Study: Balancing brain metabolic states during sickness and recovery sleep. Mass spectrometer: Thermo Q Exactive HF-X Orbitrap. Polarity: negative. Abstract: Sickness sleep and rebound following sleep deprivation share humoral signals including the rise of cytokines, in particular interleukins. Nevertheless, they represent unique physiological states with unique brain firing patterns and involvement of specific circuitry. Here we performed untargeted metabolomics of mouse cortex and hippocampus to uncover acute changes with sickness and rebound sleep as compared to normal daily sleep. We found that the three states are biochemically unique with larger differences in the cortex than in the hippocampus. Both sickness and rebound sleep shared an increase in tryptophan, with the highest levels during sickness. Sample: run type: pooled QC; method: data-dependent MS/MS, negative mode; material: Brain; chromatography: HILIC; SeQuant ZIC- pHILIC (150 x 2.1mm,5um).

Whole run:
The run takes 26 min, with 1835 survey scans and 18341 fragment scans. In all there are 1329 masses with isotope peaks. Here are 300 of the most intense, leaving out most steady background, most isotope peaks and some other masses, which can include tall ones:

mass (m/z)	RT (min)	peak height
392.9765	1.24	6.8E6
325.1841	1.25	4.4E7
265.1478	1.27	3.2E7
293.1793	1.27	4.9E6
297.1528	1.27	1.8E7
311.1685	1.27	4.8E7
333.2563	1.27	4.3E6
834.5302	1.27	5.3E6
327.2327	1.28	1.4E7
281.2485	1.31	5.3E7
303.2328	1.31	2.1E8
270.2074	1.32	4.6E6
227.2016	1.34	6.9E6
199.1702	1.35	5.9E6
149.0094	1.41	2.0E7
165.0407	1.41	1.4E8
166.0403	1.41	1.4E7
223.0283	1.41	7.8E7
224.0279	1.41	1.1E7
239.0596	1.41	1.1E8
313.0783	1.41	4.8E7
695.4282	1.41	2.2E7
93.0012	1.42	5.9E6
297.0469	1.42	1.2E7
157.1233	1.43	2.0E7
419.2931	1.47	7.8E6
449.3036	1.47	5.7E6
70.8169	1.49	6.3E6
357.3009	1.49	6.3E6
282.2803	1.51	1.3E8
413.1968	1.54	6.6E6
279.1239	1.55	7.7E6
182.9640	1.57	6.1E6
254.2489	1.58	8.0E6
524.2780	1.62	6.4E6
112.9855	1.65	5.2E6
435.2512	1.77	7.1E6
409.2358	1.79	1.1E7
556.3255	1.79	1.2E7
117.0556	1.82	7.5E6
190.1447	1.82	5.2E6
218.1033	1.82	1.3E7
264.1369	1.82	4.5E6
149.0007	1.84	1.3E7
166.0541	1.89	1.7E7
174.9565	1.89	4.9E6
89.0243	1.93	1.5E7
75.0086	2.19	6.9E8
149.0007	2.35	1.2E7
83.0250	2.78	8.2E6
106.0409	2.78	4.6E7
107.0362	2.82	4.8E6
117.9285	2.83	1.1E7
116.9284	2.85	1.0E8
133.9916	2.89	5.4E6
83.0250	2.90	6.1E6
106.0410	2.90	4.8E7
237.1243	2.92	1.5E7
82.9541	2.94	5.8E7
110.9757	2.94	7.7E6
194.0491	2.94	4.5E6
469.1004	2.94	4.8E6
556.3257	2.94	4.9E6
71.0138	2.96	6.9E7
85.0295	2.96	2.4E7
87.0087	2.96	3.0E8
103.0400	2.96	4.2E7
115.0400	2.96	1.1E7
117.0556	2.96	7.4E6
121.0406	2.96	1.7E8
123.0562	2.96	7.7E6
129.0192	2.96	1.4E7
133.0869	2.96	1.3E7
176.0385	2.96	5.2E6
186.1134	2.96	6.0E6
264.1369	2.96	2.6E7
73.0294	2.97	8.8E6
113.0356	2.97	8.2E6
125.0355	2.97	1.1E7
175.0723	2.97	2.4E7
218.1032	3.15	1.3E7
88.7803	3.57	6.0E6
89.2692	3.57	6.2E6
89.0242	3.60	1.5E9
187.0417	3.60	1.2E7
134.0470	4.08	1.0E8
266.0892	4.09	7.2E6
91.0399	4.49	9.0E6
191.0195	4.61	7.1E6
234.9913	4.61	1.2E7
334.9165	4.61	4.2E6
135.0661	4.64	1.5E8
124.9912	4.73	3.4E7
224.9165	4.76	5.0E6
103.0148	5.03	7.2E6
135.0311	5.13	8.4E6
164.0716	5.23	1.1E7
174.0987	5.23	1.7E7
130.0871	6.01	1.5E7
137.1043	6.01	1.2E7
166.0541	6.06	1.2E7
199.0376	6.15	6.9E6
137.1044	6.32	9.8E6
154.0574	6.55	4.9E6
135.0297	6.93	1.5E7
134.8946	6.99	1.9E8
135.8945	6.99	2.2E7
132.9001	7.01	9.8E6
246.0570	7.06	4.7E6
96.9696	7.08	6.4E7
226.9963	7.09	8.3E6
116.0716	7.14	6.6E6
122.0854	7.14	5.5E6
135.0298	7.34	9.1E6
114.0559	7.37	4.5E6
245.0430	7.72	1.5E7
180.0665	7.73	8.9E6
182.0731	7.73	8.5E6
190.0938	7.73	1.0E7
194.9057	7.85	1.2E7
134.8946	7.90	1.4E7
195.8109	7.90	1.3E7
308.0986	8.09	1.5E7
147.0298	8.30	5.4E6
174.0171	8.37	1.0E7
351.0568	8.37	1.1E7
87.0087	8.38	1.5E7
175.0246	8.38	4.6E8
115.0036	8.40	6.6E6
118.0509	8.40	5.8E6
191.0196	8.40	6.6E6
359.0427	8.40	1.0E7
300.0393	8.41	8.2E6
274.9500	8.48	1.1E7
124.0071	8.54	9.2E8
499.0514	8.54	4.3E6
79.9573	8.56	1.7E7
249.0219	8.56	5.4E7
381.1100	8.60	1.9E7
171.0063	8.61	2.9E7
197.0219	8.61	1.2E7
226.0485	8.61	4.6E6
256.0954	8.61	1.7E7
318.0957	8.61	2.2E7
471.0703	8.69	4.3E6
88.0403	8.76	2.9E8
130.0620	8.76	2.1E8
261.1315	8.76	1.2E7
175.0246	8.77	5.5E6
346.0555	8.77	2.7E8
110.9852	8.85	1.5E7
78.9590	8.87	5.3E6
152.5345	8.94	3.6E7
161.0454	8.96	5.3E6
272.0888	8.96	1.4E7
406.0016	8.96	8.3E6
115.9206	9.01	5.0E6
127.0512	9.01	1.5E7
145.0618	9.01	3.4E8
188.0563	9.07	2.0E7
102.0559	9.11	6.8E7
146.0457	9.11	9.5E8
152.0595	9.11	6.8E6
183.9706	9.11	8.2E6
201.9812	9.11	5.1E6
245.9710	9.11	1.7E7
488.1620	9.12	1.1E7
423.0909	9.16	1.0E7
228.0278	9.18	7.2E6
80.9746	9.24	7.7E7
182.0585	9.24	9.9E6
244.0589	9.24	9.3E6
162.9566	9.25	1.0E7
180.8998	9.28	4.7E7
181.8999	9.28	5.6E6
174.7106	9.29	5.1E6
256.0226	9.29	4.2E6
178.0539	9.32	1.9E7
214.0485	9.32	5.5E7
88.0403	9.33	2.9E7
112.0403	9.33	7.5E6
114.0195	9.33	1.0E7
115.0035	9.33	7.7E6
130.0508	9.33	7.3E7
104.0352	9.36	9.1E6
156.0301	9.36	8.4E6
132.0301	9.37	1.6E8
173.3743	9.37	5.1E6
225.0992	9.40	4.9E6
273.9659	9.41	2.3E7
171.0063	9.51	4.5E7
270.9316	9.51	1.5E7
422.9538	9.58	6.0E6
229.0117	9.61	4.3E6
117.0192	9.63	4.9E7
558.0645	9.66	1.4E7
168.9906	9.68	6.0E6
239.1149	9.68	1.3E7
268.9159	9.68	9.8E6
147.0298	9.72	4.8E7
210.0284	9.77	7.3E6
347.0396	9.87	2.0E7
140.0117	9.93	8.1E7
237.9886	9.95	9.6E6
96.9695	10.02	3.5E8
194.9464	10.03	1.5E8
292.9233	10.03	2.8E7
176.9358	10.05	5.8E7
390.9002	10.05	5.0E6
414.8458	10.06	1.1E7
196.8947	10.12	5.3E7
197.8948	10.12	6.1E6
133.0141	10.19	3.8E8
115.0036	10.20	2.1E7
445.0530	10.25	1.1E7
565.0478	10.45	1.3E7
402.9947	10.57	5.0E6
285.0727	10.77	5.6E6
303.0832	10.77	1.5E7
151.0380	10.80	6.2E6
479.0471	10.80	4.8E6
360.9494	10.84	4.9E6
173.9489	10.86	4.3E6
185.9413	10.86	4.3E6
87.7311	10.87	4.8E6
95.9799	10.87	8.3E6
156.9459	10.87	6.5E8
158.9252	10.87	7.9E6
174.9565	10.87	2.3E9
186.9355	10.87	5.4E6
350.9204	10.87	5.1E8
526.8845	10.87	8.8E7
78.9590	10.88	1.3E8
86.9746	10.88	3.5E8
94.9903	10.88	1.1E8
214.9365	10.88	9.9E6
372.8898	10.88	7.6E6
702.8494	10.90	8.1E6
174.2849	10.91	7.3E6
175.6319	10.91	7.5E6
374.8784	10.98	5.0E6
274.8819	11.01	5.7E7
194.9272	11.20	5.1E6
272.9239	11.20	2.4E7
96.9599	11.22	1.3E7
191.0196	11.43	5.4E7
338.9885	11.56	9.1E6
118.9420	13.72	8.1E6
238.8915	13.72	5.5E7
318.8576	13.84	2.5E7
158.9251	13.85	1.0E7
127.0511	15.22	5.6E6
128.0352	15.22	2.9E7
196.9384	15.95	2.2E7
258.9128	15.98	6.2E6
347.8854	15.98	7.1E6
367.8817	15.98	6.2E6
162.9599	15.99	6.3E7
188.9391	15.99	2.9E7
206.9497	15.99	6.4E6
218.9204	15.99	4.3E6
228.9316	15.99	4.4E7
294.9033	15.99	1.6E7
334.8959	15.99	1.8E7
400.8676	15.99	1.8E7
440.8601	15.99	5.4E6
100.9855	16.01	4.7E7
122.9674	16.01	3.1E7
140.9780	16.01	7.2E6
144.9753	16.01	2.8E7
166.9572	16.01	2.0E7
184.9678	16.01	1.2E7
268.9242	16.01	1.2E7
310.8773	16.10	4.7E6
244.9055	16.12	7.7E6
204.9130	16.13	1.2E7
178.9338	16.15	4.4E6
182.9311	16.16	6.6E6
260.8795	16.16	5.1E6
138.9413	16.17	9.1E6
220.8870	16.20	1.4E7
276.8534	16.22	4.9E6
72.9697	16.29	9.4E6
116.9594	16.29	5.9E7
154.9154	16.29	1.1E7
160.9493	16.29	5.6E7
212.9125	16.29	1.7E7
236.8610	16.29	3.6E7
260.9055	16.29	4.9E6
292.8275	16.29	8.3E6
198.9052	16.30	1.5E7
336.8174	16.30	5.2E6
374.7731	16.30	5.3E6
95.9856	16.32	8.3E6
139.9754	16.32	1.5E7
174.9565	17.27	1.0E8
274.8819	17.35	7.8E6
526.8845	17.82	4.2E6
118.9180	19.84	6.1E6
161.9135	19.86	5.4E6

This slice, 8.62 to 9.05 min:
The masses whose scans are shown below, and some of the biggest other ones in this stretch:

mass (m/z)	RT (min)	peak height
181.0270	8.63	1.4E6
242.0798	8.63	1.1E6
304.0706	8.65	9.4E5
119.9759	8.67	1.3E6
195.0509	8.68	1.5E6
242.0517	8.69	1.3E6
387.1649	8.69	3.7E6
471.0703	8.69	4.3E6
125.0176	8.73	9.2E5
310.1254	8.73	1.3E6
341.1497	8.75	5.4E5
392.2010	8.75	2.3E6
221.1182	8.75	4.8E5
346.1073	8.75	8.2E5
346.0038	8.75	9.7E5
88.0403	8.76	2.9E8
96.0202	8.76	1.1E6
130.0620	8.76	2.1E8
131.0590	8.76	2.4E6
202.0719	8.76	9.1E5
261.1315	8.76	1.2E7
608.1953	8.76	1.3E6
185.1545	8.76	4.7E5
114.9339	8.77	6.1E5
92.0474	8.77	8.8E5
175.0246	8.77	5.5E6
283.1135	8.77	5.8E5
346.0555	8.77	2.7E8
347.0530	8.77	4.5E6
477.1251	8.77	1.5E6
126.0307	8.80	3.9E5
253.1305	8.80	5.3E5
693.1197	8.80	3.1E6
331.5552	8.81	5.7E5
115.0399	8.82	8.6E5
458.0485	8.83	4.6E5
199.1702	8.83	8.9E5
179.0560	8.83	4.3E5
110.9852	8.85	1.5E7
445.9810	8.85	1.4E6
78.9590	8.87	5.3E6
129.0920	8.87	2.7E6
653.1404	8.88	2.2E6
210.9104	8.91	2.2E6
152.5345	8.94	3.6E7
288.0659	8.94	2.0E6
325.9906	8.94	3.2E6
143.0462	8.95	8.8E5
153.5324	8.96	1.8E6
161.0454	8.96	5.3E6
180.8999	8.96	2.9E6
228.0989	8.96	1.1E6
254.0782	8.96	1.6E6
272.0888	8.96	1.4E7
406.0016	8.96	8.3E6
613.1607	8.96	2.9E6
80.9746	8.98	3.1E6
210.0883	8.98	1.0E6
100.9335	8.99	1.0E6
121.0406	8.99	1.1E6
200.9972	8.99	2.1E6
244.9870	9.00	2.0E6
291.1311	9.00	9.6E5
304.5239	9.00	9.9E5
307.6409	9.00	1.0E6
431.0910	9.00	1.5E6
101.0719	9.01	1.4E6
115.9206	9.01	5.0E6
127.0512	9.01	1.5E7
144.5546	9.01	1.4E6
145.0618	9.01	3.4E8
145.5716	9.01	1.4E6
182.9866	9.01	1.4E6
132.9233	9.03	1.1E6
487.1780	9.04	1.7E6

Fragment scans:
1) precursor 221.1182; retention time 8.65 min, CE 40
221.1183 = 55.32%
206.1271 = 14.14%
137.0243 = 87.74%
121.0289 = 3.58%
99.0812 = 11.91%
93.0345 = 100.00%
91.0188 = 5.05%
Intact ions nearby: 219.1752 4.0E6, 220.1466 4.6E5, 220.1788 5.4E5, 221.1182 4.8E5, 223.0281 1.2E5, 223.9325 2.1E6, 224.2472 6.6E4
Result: [M-H]- of C13H18O3; a weak lead is Hexyl salicylate, CCCCCCOC(=O)c1ccccc1O or something close to it. Confidence 0.51.
Possible structures for C13H18O3 [M-H]- (probability): Hexyl salicylate, CCCCCCOC(=O)c1ccccc1O (39%) | something else (61%)
Peaks: 221.1183 = C13H17O3- (precursor) | 137.0243 = C7H5O3- (loss of C6H12) | 99.0812 = C6H11O- (loss of C7H6O2) | 93.0345 = C6H5O- (loss of C7H12O2)

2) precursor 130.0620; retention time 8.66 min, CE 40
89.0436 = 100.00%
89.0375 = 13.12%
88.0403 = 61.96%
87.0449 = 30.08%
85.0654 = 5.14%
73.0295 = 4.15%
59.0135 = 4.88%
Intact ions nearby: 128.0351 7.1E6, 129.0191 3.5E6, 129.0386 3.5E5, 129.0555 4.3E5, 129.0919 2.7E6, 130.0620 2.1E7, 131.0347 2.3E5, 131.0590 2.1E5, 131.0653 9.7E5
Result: C4H8N3O2-; most likely C4H9N3O2 as [M-H]-. No structure assigned. Much of the strong signal is not assigned to this ion.

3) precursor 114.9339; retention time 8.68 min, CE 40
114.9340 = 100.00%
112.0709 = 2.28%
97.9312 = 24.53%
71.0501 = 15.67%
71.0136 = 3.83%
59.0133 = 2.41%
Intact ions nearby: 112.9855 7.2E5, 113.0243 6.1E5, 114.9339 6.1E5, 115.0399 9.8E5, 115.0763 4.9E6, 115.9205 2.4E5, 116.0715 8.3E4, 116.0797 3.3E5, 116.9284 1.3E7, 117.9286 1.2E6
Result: No formula scored well. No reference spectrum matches. The spectrum may be mixed.

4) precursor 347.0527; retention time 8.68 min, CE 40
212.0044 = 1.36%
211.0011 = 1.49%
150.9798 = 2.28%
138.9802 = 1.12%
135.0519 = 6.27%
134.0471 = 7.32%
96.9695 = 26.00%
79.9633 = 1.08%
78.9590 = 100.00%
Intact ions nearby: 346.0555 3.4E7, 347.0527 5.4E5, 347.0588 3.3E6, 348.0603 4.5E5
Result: Likely inorganic or metal-containing ion. Confidence 0.80. The spectrum may be mixed.

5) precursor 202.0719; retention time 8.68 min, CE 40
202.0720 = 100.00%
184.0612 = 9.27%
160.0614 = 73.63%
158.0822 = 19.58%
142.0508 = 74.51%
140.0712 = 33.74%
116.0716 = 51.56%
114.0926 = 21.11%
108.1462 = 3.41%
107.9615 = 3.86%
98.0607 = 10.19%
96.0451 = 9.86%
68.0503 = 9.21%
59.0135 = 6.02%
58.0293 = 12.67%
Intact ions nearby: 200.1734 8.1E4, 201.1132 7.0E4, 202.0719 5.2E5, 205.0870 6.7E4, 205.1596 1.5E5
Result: Composition C8H12NO5-; not identified further. Confidence 1.00.
Peaks: 202.0720 = C8H12NO5- (precursor) | 184.0612 = C8H10NO4- (loss of H2O) | 160.0614 = C6H10NO4- (loss of C2H2O) | 158.0822 = C7H12NO3- (loss of CO2) | 142.0508 = C6H8NO3- (loss of C2H4O2) | 140.0712 = C7H10NO2- (loss of CH2O3) | 116.0716 = C5H10NO2- (loss of C3H2O3) | 114.0926 = C6H12NO- (loss of C2O4) | 98.0607 = C5H8NO- (loss of C3H4O4) | 96.0451 = C5H6NO- (loss of C3H6O4) | 68.0503 = C4H6N- (loss of C4H6O5) | 59.0135 = C2H3O2- (loss of C6H9NO3) | 58.0293 = C2H4NO- (loss of C6H8O4)

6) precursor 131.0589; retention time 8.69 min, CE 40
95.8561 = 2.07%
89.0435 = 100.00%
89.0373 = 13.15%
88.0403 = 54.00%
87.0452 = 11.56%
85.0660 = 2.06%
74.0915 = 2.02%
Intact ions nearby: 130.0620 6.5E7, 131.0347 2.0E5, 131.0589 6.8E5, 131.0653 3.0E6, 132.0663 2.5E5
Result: Fragments with one fitting formula: 88.0403 C3H6NO2-, 87.0452 C4H7O2-. No formula scored well. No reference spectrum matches. The spectrum may be mixed.

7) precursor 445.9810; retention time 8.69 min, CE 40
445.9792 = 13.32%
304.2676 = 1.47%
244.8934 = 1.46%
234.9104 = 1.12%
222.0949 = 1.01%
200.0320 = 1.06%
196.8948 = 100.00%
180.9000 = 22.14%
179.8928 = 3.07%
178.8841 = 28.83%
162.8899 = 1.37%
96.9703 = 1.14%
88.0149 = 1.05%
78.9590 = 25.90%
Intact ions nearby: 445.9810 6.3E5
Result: Likely inorganic or metal-containing ion. Confidence 0.80.

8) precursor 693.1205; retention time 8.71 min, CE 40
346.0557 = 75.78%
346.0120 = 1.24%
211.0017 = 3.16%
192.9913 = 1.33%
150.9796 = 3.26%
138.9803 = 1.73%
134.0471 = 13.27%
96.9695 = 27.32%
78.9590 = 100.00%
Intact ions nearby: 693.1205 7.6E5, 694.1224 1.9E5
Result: Composition C20H27N10O14P2-; not identified further. Confidence 0.98. Likely class: Purine nucleotides.
Peaks: 134.0471 = C5H4N5- | 96.9695 = H2O4P- | 78.9590 = O3P-

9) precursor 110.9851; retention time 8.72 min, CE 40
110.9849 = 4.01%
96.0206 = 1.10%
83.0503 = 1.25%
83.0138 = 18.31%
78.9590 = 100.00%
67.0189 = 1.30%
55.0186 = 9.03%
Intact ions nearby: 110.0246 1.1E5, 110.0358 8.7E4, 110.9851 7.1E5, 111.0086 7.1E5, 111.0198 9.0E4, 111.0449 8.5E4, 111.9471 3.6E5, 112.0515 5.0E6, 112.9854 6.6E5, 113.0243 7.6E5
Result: [M-H]- of CH5O4P, probably Methyl dihydrogen phosphate, COP(=O)(O)O. Confidence 0.74. The spectrum may be mixed.
Possible structures for CH5O4P [M-H]- (probability): Methyl dihydrogen phosphate, COP(=O)(O)O (74%) | something else (26%)
Peaks: 110.9849 = CH4O4P- (precursor) | 78.9590 = O3P- metaphosphate

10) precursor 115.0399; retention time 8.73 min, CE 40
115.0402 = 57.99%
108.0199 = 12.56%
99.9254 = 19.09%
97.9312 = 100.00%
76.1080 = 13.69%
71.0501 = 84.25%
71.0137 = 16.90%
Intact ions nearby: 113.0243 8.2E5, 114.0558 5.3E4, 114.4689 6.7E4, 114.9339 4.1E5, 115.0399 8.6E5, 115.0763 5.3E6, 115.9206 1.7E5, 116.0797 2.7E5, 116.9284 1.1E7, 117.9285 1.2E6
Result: C5H7O3-; most likely C5H8O3 as [M-H]-. No structure assigned. The spectrum may be mixed.

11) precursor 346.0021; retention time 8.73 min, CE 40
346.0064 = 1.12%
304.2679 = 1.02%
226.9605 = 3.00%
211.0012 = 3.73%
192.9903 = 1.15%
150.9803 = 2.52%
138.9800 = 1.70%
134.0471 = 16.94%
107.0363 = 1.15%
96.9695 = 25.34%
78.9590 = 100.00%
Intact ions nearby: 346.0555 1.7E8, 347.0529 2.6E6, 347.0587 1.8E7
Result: Likely inorganic or metal-containing ion. Confidence 0.80. The spectrum may be mixed.

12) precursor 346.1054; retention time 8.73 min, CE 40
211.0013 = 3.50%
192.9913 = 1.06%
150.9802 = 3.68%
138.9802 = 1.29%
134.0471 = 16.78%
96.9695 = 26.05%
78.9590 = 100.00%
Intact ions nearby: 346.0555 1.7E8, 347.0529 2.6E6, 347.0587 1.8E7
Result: Ranked ion formulas (unconfirmed): C14H21NO7P-, score 0.78. If right, neutral C14H22NO7P, [M-H]-. If C14H21NO7P-: peaks explained: 96.9695 H2O4P-, 78.9590 O3P-. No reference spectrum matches. The spectrum may be mixed.

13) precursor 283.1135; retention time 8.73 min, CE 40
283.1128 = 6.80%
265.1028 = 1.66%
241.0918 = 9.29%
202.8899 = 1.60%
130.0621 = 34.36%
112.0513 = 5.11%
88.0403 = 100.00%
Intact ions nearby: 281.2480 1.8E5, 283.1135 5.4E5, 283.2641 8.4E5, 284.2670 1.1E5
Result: Appears at about the same time as scan 2, and together they fit one molecule, C4H9N3O2, as [M-H]- there and [2M+Na-2H]- here. Going by this scan only: Fragments with one fitting formula: 112.0513 C4H6N3O-, 88.0403 C3H6NO2-. No formula scored well. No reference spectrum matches. The spectrum may be mixed.

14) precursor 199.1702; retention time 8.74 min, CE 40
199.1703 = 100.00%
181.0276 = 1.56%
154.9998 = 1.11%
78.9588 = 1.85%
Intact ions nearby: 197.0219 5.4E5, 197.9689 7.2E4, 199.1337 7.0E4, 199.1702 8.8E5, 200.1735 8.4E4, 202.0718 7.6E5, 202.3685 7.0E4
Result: Composition C12H23O2-; not identified further.

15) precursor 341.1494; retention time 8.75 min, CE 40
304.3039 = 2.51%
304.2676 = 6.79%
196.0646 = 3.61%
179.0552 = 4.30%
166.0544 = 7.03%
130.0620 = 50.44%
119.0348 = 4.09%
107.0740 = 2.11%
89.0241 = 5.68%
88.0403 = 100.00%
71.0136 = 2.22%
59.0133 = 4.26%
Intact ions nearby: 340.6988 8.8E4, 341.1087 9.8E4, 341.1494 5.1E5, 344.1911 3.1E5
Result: Fragments with one fitting formula: 89.0241 C3H5O3-, 88.0403 C3H6NO2-. No formula scored well. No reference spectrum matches.

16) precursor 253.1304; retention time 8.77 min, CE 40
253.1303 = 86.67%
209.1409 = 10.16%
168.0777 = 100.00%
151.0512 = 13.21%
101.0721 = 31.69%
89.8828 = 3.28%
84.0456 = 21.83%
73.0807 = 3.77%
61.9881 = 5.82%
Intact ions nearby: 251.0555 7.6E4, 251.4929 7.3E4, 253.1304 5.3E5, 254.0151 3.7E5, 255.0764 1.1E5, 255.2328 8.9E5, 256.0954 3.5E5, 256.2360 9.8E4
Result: Composition C11H17N4O3-; not identified further. Confidence 1.00. Likely class: Carboxylic acids and derivatives.
Peaks: 253.1303 = C11H17N4O3- (precursor) | 209.1409 = C10H17N4O- (loss of CO2) | 168.0777 = C7H10N3O2- (loss of C4H7NO) | 151.0512 = C7H7N2O2- (loss of C4H10N2O) | 101.0721 = C4H9N2O- (loss of C7H8N2O2) | 84.0456 = C4H6NO- (loss of C7H11N3O2)

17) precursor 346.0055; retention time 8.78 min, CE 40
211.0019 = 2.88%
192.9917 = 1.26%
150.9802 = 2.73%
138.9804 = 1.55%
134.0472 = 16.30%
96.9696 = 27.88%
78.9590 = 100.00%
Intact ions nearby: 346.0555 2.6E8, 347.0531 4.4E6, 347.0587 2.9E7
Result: Likely inorganic or metal-containing ion. Confidence 0.80. The spectrum may be mixed.

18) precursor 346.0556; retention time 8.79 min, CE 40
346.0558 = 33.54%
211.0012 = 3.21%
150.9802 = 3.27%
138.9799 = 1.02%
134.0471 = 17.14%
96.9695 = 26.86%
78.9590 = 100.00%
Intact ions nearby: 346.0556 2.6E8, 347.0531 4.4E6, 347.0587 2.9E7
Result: Neutral formula C10H14N5O7P ([M-H]-); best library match adenosine 5'-monophosphate, SMILES n1(C2OC(COP(=O)(O)O)C(O)C2O)cnc2c(N)ncnc21. Could also be 3'-AMP (Nc1ncnc2c1ncn2C1OC(CO)C(OP(=O)(O)O)C1O).
Peaks: 346.0558 = C10H13N5O7P- (precursor) | 211.0012 = C5H8O7P- (loss of C5H5N5) | 150.9802 = C3H4O5P- (loss of C7H9N5O2) | 138.9799 = C2H4O5P- | 134.0471 = C5H4N5- | 96.9695 = H2O4P- | 78.9590 = O3P-

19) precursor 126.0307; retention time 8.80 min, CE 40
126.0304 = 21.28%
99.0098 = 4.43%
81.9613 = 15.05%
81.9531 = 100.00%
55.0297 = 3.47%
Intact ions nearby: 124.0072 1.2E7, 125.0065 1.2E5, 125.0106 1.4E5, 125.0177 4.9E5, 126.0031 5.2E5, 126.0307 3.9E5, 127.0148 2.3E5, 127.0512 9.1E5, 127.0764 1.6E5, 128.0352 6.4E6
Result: Tentative composition C4H4N3O2-. The spectrum may be mixed.

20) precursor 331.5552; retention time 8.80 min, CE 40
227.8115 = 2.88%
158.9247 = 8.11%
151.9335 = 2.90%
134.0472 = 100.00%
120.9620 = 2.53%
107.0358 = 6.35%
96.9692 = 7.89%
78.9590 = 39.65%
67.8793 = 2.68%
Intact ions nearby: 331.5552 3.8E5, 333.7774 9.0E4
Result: Fragments with one fitting formula: 107.0358 C4H3N4-. No formula scored well. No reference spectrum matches.

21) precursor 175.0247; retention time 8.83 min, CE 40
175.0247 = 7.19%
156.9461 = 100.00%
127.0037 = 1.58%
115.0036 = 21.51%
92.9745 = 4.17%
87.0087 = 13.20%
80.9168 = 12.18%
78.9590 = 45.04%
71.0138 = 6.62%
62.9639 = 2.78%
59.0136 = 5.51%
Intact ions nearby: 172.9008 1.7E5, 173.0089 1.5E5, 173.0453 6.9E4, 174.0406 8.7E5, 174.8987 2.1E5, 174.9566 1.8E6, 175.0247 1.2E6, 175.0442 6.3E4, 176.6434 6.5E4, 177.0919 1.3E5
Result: Composition C6H7O6-; not identified further. Much of the strong signal is not assigned to this ion. The spectrum may be mixed.

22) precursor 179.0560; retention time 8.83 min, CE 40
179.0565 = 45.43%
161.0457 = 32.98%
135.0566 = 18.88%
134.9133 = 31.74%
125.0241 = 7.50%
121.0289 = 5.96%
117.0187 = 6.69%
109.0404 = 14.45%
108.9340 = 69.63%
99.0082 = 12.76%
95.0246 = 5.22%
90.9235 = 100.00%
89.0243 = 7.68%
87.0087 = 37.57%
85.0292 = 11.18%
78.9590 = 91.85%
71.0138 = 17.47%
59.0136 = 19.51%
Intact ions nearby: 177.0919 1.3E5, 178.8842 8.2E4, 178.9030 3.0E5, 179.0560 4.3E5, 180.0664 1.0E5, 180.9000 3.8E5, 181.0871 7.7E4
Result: Composition C6H11O6-; not identified further. Much of the strong signal is not assigned to this ion.

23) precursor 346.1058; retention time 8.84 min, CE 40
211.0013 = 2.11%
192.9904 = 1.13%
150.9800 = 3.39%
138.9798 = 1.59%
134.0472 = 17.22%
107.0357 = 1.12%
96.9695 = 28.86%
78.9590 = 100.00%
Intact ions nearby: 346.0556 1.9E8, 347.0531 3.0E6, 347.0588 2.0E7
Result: Ranked ion formulas (unconfirmed): C14H21NO7P-, score 0.91. If right, neutral C14H22NO7P, [M-H]-. If C14H21NO7P-: assigned product ions: 96.9695 H2O4P-, 78.9590 O3P-. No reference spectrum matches. The spectrum may be mixed.

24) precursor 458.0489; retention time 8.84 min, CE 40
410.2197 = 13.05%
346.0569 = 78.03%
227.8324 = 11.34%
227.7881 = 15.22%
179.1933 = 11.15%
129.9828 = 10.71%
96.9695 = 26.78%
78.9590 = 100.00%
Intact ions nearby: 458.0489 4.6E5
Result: Likely inorganic or metal-containing ion. Confidence 0.65.

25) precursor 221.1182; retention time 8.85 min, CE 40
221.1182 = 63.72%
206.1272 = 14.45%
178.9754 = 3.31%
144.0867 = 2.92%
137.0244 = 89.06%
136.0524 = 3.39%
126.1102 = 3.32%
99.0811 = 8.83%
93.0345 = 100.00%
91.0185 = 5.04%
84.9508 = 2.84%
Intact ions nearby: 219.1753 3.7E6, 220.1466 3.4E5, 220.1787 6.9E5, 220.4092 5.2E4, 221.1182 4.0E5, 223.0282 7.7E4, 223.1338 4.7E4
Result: [M-H]- of C13H18O3; a weak lead is Hexyl salicylate, CCCCCCOC(=O)c1ccccc1O or something close to it. Confidence 0.51. Likely class: Benzene and substituted derivatives.
Possible structures for C13H18O3 [M-H]- (probability): Hexyl salicylate, CCCCCCOC(=O)c1ccccc1O (39%) | something else (61%)
Peaks: 221.1182 = C13H17O3- (precursor) | 137.0244 = C7H5O3- (loss of C6H12) | 99.0811 = C6H11O- (loss of C7H6O2) | 93.0345 = C6H5O- (loss of C7H12O2)

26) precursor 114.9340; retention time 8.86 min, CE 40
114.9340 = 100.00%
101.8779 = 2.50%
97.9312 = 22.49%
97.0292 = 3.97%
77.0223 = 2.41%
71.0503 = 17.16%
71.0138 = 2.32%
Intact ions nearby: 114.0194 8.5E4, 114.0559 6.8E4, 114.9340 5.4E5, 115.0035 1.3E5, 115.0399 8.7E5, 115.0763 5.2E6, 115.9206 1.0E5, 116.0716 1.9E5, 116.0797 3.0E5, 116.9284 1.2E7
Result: No formula scored well. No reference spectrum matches. The spectrum may be mixed.

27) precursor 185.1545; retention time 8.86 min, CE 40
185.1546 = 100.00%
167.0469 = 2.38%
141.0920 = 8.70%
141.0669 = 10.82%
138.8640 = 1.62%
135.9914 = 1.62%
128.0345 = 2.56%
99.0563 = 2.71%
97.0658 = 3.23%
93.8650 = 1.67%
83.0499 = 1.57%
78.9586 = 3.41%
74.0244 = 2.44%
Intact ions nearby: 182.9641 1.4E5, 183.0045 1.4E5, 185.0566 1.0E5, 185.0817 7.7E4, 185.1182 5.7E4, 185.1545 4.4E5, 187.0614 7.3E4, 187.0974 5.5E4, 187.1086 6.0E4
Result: C11H21O2-; most likely C11H22O2 as [M-H]-. No structure assigned.

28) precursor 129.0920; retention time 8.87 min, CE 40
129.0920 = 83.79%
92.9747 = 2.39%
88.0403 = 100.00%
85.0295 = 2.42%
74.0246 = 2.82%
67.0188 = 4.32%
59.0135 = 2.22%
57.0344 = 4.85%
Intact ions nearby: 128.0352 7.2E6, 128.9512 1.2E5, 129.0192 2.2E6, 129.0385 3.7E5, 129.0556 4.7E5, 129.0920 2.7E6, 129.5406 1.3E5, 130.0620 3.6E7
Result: C7H13O2-; most likely C7H14O2 as [M-H]-. No structure assigned. Much of the strong signal is not assigned to this ion. The spectrum may be mixed.

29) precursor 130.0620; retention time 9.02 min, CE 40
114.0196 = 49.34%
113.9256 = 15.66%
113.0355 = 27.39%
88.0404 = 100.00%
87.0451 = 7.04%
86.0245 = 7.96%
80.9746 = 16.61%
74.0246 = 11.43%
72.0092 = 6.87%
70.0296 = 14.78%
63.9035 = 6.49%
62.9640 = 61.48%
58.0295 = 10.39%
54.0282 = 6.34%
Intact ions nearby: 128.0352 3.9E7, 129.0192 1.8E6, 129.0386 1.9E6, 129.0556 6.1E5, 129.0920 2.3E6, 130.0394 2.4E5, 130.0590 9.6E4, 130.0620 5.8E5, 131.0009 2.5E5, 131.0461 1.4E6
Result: C4H8N3O2-; most likely C4H9N3O2 as [M-H]-. No structure assigned. Confidence 0.95. Likely class: Carboxylic acids and derivatives.
Peaks: 113.0355 = C4H5N2O2- (loss of NH3) | 88.0404 = C3H6NO2- (loss of CH2N2) | 86.0245 = C3H4NO2- (loss of CH4N2) | 74.0246 = C2H4NO2- (loss of C2H4N2) | 72.0092 = C2H2NO2- (loss of C2H6N2) | 70.0296 = C3H4NO- (loss of CH4N2O) | 58.0295 = C2H4NO- (loss of C2H4N2O)

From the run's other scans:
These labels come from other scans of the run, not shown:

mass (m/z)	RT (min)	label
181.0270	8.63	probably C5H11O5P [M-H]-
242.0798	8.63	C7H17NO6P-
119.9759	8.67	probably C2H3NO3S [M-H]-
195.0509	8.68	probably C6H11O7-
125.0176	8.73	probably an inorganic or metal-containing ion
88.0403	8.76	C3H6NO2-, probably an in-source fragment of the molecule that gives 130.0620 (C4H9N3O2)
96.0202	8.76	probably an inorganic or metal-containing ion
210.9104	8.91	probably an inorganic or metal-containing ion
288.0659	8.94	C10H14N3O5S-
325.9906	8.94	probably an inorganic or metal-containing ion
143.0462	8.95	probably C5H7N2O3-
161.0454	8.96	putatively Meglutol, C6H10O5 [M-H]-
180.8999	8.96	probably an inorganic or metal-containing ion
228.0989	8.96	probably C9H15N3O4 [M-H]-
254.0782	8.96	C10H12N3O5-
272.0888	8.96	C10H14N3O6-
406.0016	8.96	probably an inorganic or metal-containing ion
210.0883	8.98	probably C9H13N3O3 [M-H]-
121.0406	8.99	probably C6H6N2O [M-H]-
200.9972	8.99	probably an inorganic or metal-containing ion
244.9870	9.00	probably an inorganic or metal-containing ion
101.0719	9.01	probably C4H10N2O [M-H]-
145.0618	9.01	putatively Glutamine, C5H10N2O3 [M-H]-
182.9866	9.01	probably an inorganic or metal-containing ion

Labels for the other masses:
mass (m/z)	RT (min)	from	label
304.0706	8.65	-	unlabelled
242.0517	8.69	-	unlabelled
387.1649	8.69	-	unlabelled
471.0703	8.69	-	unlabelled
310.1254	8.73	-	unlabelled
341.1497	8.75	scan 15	unlabelled
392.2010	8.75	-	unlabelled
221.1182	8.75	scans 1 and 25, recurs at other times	tentatively Hexyl salicylate or an isomer, C13H18O3 [M-H]- (perhaps background, or a peak's tail)
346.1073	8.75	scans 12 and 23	unlabelled
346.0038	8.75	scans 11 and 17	probably an inorganic or metal-containing ion
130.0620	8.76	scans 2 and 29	probably C4H9N3O2 [M-H]- (the spectrum may be mixed)
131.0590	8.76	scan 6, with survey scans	probably an isotope peak of 130.0620
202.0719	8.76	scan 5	C8H12NO5-
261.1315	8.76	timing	probably [2M-H]- of the molecule that gives 130.0620 (C4H9N3O2)
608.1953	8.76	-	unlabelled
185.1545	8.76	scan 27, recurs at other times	probably C11H22O2 [M-H]- (perhaps background, or a peak's tail)
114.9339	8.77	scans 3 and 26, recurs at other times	unlabelled (perhaps background, or a peak's tail)
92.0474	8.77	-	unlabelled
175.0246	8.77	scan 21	probably C6H7O6- (the spectrum may be mixed)
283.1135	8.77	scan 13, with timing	probably [2M+Na-2H]- of the molecule that gives 130.0620 (C4H9N3O2)
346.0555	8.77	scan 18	putatively adenosine 5'-monophosphate or an isomer, C10H14N5O7P [M-H]-
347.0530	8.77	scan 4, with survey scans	probably an isotope peak of 346.0555
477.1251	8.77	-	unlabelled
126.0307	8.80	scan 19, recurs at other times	tentatively C4H4N3O2- (the spectrum may be mixed) (perhaps background, or a peak's tail)
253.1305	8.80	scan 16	C11H17N4O3-
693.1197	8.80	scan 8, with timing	probably [2M-H]- of the molecule that gives 346.0555 (putatively adenosine 5'-monophosphate or an isomer)
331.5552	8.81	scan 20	unlabelled
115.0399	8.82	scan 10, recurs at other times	probably C5H8O3 [M-H]- (the spectrum may be mixed) (perhaps background, or a peak's tail)
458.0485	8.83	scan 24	probably an inorganic or metal-containing ion
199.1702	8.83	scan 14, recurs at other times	probably C12H23O2- (perhaps background, or a peak's tail)
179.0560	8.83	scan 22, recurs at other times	probably C6H11O6- (the spectrum may be mixed) (perhaps background, or a peak's tail)
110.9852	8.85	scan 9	likely Methyl dihydrogen phosphate, CH5O4P [M-H]- (the spectrum may be mixed)
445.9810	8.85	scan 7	probably an inorganic or metal-containing ion
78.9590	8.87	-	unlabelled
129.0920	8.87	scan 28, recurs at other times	probably C7H14O2 [M-H]- (the spectrum may be mixed) (perhaps background, or a peak's tail)
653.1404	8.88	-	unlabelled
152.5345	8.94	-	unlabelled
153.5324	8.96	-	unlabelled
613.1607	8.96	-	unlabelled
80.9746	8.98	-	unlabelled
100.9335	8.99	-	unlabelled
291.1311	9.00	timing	probably [2M-H]- of the molecule that gives 145.0618 (putatively Glutamine)
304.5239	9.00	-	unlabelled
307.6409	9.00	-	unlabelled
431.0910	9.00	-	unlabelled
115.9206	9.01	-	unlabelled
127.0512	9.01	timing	probably [M-H-H2O]- of the molecule that gives 145.0618 (putatively Glutamine)
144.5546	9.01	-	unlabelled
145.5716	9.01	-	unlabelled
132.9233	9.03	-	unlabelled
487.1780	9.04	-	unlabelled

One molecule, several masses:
- At 8.76 min, 4 masses probably come from one molecule, C4H9N3O2: 130.0620 [M-H]-, 261.1315 [2M-H]-, 283.1135 [2M+Na-2H]- and 88.0403 fragment.
- At 8.77 min, 2 masses probably come from one molecule, putatively adenosine 5'-monophosphate or an isomer (C10H14N5O7P): 346.0555 [M-H]- and 693.1197 [2M-H]-.
- At 9.01 min, 3 masses probably come from one molecule, putatively Glutamine (C5H10N2O3): 145.0618 [M-H]-, 127.0512 [M-H-H2O]- and 291.1311 [2M-H]-.